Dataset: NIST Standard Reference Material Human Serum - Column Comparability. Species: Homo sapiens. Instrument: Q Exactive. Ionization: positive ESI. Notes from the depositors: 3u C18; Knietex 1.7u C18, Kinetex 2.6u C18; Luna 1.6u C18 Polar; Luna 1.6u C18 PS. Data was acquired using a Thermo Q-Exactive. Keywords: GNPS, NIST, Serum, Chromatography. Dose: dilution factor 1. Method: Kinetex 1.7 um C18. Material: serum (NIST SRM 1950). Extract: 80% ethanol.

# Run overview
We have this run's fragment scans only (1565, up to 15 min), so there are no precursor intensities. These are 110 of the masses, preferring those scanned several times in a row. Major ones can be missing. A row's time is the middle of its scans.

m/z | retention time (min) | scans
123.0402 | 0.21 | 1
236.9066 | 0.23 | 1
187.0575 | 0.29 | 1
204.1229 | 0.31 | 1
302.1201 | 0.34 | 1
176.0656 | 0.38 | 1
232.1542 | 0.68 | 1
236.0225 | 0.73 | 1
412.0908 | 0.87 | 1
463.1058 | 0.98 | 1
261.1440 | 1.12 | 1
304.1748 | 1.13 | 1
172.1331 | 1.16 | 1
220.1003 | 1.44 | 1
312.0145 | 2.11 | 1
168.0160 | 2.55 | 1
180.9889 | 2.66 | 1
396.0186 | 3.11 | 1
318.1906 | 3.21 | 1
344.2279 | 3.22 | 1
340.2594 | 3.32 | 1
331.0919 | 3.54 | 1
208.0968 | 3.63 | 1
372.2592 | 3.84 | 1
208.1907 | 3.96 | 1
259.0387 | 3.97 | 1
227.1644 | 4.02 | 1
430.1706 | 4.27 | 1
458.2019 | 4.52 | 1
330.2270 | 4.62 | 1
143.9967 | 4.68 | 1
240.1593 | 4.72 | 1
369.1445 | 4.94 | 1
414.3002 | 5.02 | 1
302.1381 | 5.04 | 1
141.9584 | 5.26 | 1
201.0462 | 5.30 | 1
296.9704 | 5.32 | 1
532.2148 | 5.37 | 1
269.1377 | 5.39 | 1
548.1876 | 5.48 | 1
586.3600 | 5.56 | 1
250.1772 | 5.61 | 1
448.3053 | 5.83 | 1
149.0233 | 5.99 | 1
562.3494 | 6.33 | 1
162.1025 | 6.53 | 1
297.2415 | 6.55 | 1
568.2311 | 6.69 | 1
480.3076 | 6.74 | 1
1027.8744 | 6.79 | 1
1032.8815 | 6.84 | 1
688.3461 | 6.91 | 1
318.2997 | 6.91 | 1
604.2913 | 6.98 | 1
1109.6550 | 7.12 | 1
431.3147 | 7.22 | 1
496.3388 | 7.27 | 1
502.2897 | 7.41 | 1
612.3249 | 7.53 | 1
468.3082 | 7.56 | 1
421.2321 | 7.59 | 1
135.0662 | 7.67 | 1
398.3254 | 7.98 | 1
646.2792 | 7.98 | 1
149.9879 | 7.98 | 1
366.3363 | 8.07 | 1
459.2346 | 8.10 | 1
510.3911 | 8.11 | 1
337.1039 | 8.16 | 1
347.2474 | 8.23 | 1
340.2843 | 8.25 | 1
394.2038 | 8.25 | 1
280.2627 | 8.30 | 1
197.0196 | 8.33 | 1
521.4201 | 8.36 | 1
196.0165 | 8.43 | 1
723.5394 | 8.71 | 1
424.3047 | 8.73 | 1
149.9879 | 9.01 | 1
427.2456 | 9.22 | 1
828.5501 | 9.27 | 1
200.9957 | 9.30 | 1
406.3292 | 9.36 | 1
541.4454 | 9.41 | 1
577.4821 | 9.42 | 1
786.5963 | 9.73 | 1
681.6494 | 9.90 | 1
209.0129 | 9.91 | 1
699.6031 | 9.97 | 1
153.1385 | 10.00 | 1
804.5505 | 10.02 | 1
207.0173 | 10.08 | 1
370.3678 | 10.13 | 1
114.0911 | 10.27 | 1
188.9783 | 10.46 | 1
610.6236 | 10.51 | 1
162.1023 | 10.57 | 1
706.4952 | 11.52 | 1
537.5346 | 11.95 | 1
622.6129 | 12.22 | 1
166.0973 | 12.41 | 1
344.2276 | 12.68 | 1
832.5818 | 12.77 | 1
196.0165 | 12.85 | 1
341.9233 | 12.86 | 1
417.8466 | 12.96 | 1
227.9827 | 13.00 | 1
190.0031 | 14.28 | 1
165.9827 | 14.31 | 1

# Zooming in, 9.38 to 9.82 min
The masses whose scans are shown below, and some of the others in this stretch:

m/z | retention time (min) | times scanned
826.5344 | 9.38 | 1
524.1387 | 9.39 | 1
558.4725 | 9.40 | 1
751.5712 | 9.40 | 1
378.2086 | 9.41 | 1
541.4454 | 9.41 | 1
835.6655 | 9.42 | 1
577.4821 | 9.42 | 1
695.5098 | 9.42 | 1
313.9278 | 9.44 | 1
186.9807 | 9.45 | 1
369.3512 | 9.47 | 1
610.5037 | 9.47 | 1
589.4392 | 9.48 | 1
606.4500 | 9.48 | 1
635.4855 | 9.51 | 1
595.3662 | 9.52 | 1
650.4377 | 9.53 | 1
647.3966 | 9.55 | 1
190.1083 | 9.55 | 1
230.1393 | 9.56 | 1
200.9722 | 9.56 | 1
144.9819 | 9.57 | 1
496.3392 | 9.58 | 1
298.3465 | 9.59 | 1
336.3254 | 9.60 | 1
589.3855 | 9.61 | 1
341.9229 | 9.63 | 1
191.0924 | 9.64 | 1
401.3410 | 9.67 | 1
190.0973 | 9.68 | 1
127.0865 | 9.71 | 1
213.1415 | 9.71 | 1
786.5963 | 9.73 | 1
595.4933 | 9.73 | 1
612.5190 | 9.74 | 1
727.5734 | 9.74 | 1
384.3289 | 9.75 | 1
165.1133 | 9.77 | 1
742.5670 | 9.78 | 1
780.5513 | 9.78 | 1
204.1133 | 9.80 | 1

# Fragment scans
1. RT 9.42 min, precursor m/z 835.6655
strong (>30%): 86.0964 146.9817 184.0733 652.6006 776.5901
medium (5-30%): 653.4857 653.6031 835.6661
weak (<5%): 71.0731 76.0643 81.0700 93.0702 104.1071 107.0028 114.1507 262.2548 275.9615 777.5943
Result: [M+Na]+ of SM 42:2;O2, C47H93N2O6P.
Peak formulas, by exact mass: 86.0964 C5H12N+; 146.9817 C2H5NaO4P+; 653.4857 C36H71NaO6P+ (C11H22N2 lost); 776.5901 C44H84NNaO6P+ (C3H9N lost); 835.6661 precursor

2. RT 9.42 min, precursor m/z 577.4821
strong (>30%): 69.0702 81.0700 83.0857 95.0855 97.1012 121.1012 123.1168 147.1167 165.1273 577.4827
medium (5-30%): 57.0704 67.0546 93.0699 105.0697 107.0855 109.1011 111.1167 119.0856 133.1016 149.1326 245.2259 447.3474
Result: Best ion formula, uncertain: C36H65O5+. This ion alone may not settle the call.
Peak formulas, by exact mass: 57.0704 C4H9+; 67.0546 C5H7+; 69.0702 C5H9+; 81.0700 C6H9+; 83.0857 C6H11+; 93.0699 C7H9+; 95.0855 C7H11+; 97.1012 C7H13+; 105.0697 C8H9+; 107.0855 C8H11+; 109.1011 C8H13+; 111.1167 C8H15+; 119.0856 C9H11+; 121.1012 C9H13+; 123.1168 C9H15+; 133.1016 C10H13+; 147.1167 C11H15+; 149.1326 C11H17+; 165.1273 C11H17O+; 245.2259 C18H29+; 447.3474 C28H47O4+ (C8H18O lost); 577.4827 precursor

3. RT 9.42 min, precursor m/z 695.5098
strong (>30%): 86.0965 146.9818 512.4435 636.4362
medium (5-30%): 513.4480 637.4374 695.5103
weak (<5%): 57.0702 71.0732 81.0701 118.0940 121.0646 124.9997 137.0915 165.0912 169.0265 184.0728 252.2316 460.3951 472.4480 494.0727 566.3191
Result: Likely formula C37H73N2O6P ([M+Na]+, ion C37H73N2NaO6P+). Class: Sphingolipids.
Peak formulas, by exact mass: 86.0965 C5H12N+; 146.9818 C2H5NaO4P+; 512.4435 C32H59NNaO2+ (C5H14NO4P lost); 636.4362 C34H64NNaO6P+ (C3H9N lost); 695.5103 precursor

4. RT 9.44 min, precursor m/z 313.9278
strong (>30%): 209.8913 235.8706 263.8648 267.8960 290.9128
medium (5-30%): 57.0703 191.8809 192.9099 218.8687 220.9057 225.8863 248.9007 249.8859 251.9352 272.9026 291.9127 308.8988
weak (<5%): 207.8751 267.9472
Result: Reads as inorganic or metal-containing ion.

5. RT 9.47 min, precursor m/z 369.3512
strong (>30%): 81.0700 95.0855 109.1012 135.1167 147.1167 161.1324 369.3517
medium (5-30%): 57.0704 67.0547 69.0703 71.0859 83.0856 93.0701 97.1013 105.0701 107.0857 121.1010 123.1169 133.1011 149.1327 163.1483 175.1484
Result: Composition C27H45+; not identified further. Class: Steroids and steroid derivatives.
Peak formulas, by exact mass: 57.0704 C4H9+; 67.0547 C5H7+; 69.0703 C5H9+; 71.0859 C5H11+; 81.0700 C6H9+; 83.0856 C6H11+; 93.0701 C7H9+; 95.0855 C7H11+; 97.1013 C7H13+; 105.0701 C8H9+; 107.0857 C8H11+; 109.1012 C8H13+; 121.1010 C9H13+; 123.1169 C9H15+; 133.1011 C10H13+; 135.1167 C10H15+; 147.1167 C11H15+; 149.1327 C11H17+; 161.1324 C12H17+; 163.1483 C12H19+; 175.1484 C13H19+ (C14H26 lost); 369.3517 precursor

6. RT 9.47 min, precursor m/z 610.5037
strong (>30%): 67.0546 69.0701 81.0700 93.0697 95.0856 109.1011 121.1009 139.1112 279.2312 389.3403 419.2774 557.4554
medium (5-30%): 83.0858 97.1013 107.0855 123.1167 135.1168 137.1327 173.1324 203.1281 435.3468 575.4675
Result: Tentatively the lipid FA 36:4;O4 (C36H64O6, [M+NH4]+).
Peak formulas, by exact mass: 67.0546 C5H7+; 69.0701 C5H9+; 81.0700 C6H9+; 83.0858 C6H11+; 93.0697 C7H9+; 95.0856 C7H11+; 97.1013 C7H13+; 107.0855 C8H11+; 109.1011 C8H13+; 121.1009 C9H13+; 123.1167 C9H15+; 135.1168 C10H15+; 137.1327 C10H17+; 139.1112 C9H15O+; 173.1324 C13H17+; 203.1281 C10H19O4+; 279.2312 C18H31O2+; 389.3403 C26H45O2+; 435.3468 C27H47O4+ (C9H21NO2 lost); 557.4554 C36H61O4+ (2 H2O + NH3 lost); 575.4675 C36H63O5+ (H2O + NH3 lost)

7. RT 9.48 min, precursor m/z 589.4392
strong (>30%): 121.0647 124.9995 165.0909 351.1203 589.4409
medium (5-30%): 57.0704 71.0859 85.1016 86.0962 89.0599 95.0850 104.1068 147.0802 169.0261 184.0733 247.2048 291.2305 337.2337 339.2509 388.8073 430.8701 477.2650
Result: By mass alone: 121.0647 C8H9O+, 104.1068 C5H14NO+, 95.0850 C7H11+, 89.0599 C4H9O2+, 86.0962 C5H12N+, 85.1016 C6H13+, 71.0859 C5H11+, 57.0704 C4H9+. Often a marker: 104.1068 (choline); isomers are possible. No formula scored well. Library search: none.

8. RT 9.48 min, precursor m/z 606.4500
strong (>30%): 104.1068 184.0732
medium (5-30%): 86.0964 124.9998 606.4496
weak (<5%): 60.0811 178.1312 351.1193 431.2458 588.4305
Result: lysophosphatidylcholine; LPC 24:1; C32H64NO7P; [M+H]+.
Peak formulas, by exact mass: 86.0964 C5H12N+; 104.1068 C5H14NO+; 124.9998 C2H6O4P+; 184.0732 C5H15NO4P+; 606.4496 precursor

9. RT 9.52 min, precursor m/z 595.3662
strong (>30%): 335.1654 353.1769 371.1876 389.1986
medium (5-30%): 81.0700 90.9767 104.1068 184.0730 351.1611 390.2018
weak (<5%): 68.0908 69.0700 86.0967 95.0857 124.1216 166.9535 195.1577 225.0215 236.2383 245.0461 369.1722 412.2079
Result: By mass alone: 104.1068 C5H14NO+, 81.0700 C6H9+. No formula scored well. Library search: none.

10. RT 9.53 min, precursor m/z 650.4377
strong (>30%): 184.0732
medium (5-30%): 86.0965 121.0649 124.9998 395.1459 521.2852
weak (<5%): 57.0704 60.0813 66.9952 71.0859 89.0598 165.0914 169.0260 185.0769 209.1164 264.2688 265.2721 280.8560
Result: Likely formula C33H64NO9P ([M+H]+, ion C33H65NO9P+). Class: Glycerophospholipids.
Peak formulas, by exact mass: 86.0965 C5H12N+; 121.0649 C8H9O+; 124.9998 C2H6O4P+; 184.0732 C5H15NO4P+; 264.2688 C18H34N+; 395.1459 C16H28O9P+; 521.2852 C25H46O9P+ (C8H19N lost)

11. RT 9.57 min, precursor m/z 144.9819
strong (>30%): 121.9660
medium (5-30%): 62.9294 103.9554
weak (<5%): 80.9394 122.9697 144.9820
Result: Reads as inorganic or metal-containing ion.

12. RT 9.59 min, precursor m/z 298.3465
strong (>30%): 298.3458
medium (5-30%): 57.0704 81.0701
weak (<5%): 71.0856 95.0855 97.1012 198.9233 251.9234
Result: Composition C20H44N+; not identified further. Class: Organonitrogen compounds.
Peak formulas, by exact mass: 57.0704 C4H9+; 71.0856 C5H11+; 97.1012 C7H13+; 298.3458 precursor

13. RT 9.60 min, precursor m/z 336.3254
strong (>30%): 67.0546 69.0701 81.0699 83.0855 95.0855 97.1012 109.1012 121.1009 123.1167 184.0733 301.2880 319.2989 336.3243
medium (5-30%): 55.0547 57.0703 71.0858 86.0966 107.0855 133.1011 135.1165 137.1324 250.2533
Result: Formula only (level 4): C22H41NO, [M+H]+.
Peak formulas, by exact mass: 55.0547 C4H7+; 57.0703 C4H9+; 67.0546 C5H7+; 69.0701 C5H9+; 71.0858 C5H11+; 81.0699 C6H9+; 83.0855 C6H11+; 86.0966 C5H12N+; 95.0855 C7H11+; 97.1012 C7H13+; 107.0855 C8H11+; 109.1012 C8H13+; 121.1009 C9H13+; 123.1167 C9H15+; 133.1011 C10H13+; 135.1165 C10H15+; 137.1324 C10H17+ (C12H25NO lost); 250.2533 C17H32N+ (C5H10O lost); 301.2880 C22H37+ (H2O + NH3 lost); 319.2989 C22H39O+ (NH3 lost); 336.3243 precursor

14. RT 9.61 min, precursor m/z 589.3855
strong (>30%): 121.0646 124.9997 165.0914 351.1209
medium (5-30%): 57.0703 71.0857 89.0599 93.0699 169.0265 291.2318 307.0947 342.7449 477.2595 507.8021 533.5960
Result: Likely formula C31H57O8P ([M+H]+, ion C31H58O8P+).
Peak formulas, by exact mass: 57.0703 C4H9+; 71.0857 C5H11+; 93.0699 C7H9+; 121.0646 C8H9O+; 124.9997 C2H6O4P+; 165.0914 C10H13O2+; 169.0265 C4H10O5P+; 291.2318 C19H31O2+; 307.0947 C12H20O7P+; 351.1209 C14H24O8P+; 477.2595 C23H42O8P+ (C8H16 lost)

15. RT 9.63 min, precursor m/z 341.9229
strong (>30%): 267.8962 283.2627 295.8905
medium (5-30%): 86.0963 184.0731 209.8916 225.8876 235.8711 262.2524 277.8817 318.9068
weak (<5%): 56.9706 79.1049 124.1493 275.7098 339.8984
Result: Reads as inorganic or metal-containing ion.

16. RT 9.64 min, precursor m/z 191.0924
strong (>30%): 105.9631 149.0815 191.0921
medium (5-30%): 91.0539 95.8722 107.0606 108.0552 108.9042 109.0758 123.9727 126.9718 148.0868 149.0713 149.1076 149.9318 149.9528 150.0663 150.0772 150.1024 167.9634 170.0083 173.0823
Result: Best ion formula, uncertain: C9H11N4O+. This spectrum alone may not be enough to confirm it.

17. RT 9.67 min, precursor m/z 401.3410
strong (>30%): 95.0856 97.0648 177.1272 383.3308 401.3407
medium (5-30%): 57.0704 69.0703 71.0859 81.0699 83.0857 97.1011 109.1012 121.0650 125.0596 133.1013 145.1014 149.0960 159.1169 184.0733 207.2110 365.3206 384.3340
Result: [M+H]+ of C27H44O2; best candidate, uncertain: 7-alpha-hydroxy-4-cholesten-3-one, CC(C)CCCC(C)C1CCC2C3C(O)CC4=CC(=O)CCC4(C)C3CCC12C.
Possible structures for C27H44O2 [M+H]+ (probability): 0.52 7-alpha-hydroxy-4-cholesten-3-one, CC(C)CCCC(C)C1CCC2C3C(O)CC4=CC(=O)CCC4(C)C3CCC12C; 0.08 CC(C)CCCC(C)C1CC(O)C2C3CC=C4CC(=O)CCC4(C)C3CCC12C; 0.06 CC(C)CCCC(C)C1CCC2C3CC(O)C4=CC(=O)CCC4(C)C3CCC12C; 0.05 CC(C)CCCC(C)C1CCC2C3CCC4=CC(=O)CCC4(C)C3C(O)CC12C; 0.04 CC(C)CCCC(C)C1CCC2C3CCC4=CC(=O)CC(O)C4(C)C3CCC12C; 0.25 none of these
Peak formulas, by exact mass: 57.0704 C4H9+; 69.0703 C5H9+; 71.0859 C5H11+; 81.0699 C6H9+; 83.0857 C6H11+; 95.0856 C7H11+; 97.0648 C6H9O+; 97.1011 C7H13+; 109.1012 C8H13+; 121.0650 C8H9O+; 125.0596 C7H9O2+; 133.1013 C10H13+; 145.1014 C11H13+; 149.0960 C10H13O+; 159.1169 C12H15+; 177.1272 C12H17O+; 207.2110 C15H27+ (C12H18O2 lost); 365.3206 C27H41+ (2 H2O lost); 383.3308 C27H43O+ (H2O lost); 401.3407 precursor

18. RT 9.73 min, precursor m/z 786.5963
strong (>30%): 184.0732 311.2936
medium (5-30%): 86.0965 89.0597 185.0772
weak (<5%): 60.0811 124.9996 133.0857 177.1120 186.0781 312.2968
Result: phosphatidylcholine; PC 36:2; C44H84NO8P; [M+H]+. Only the total of carbons and double bonds is known.
Peak formulas, by exact mass: 86.0965 C5H12N+; 124.9996 C2H6O4P+; 184.0732 C5H15NO4P+; 311.2936 C20H39O2+

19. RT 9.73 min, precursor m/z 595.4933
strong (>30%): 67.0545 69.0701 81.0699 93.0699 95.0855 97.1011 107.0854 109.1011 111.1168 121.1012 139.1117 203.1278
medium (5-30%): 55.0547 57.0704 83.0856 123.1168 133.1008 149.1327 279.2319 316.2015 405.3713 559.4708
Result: Likely formula C36H66O6 ([M+H]+, ion C36H67O6+).
Peak formulas, by exact mass: 55.0547 C4H7+; 57.0704 C4H9+; 67.0545 C5H7+; 69.0701 C5H9+; 81.0699 C6H9+; 83.0856 C6H11+; 93.0699 C7H9+; 95.0855 C7H11+; 97.1011 C7H13+; 107.0854 C8H11+; 109.1011 C8H13+; 111.1168 C8H15+; 121.1012 C9H13+; 123.1168 C9H15+; 133.1008 C10H13+; 139.1117 C9H15O+; 149.1327 C11H17+; 203.1278 C10H19O4+; 279.2319 C18H31O2+; 405.3713 C27H49O2+ (C9H18O4 lost); 559.4708 C36H63O4+ (2 H2O lost)

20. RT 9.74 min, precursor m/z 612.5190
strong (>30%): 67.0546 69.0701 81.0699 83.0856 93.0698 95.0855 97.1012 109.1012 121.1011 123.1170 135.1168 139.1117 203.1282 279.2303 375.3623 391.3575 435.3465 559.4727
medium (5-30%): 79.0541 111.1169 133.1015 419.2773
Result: Comes out with scan 19, and the two masses fit one molecule, C36H66O6, as [M+H]+ there and [M+NH4]+ here. That would make the ion C36H70NO6+.
Peak formulas, by exact mass: 67.0546 C5H7+; 69.0701 C5H9+; 79.0541 C6H7+; 81.0699 C6H9+; 83.0856 C6H11+; 93.0698 C7H9+; 95.0855 C7H11+; 97.1012 C7H13+; 109.1012 C8H13+; 111.1169 C8H15+; 121.1011 C9H13+; 123.1170 C9H15+; 133.1015 C10H13+; 135.1168 C10H15+; 139.1117 C9H15O+; 203.1282 C10H19O4+; 375.3623 C26H47O+; 391.3575 C26H47O2+; 559.4727 C36H63O4+ (2 H2O + NH3 lost)

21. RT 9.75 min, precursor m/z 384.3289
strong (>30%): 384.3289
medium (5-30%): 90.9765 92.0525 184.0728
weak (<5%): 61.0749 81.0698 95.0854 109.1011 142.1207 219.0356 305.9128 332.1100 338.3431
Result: By mass alone: 109.1011 C8H13+, 95.0854 C7H11+, 81.0698 C6H9+. No formula scored well. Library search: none.

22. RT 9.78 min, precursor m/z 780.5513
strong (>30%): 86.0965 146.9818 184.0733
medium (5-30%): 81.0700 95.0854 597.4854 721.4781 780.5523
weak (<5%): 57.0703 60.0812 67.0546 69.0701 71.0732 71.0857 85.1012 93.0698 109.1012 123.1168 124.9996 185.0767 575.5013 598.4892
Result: Composition C42H80NNaO8P+; not identified further. Class: Glycerophospholipids.
Peak formulas, by exact mass: 67.0546 C5H7+; 81.0700 C6H9+; 86.0965 C5H12N+; 95.0854 C7H11+; 146.9818 C2H5NaO4P+; 721.4781 C39H71NaO8P+ (C3H9N lost); 780.5523 precursor

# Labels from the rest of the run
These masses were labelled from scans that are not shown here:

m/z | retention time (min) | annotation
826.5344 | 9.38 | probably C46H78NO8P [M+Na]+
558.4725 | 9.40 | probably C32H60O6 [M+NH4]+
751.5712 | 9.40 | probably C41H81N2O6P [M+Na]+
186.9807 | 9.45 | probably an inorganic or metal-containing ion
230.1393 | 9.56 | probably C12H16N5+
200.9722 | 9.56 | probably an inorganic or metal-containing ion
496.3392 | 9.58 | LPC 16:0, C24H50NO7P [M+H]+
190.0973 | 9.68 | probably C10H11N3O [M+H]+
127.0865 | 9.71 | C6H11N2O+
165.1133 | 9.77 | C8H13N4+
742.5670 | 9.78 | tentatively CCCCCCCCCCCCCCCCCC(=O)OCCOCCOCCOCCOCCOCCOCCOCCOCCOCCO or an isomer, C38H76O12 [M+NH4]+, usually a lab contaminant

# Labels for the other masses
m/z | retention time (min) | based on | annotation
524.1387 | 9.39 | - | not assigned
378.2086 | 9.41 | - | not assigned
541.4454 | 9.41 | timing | probably [M+H]+ of the molecule that gives 558.4725 (C32H60O6)
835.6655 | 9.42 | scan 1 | SM 42:2;O2, C47H93N2O6P [M+Na]+
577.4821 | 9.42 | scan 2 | tentatively C36H65O5+
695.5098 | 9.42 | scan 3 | probably C37H73N2O6P [M+Na]+
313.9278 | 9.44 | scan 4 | probably an inorganic or metal-containing ion
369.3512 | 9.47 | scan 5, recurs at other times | C27H45+ (perhaps background, or a peak's tail)
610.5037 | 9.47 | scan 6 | tentatively FA 36:4;O4, C36H64O6 [M+NH4]+
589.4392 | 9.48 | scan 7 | not assigned
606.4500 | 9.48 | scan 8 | LPC 24:1, C32H64NO7P [M+H]+
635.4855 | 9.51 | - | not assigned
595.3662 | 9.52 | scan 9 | not assigned
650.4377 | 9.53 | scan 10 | probably C33H64NO9P [M+H]+
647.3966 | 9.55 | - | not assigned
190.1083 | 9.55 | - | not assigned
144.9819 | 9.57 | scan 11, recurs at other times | probably an inorganic or metal-containing ion (perhaps background, or a peak's tail)
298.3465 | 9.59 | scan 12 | C20H44N+
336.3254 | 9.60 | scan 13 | probably C22H41NO [M+H]+
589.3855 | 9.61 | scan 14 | probably C31H57O8P [M+H]+
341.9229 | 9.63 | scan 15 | probably an inorganic or metal-containing ion
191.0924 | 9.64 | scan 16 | tentatively C9H11N4O+
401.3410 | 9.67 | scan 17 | tentatively 7-alpha-hydroxy-4-cholesten-3-one, C27H44O2 [M+H]+
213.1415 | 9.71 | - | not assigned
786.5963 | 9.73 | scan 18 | PC 36:2, C44H84NO8P [M+H]+
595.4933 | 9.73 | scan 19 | probably C36H66O6 [M+H]+
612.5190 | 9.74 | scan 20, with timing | probably [M+NH4]+ of the molecule that gives 595.4933 (C36H66O6)
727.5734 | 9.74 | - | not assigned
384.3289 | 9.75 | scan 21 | not assigned
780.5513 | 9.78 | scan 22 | C42H80NNaO8P+
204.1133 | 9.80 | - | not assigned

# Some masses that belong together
- At 9.40 min, 2 masses probably come from one molecule, C32H60O6: 558.4725 [M+NH4]+ and 541.4454 [M+H]+.
- At 9.73 min, 2 masses probably come from one molecule, C36H66O6: 595.4933 [M+H]+ and 612.5190 [M+NH4]+.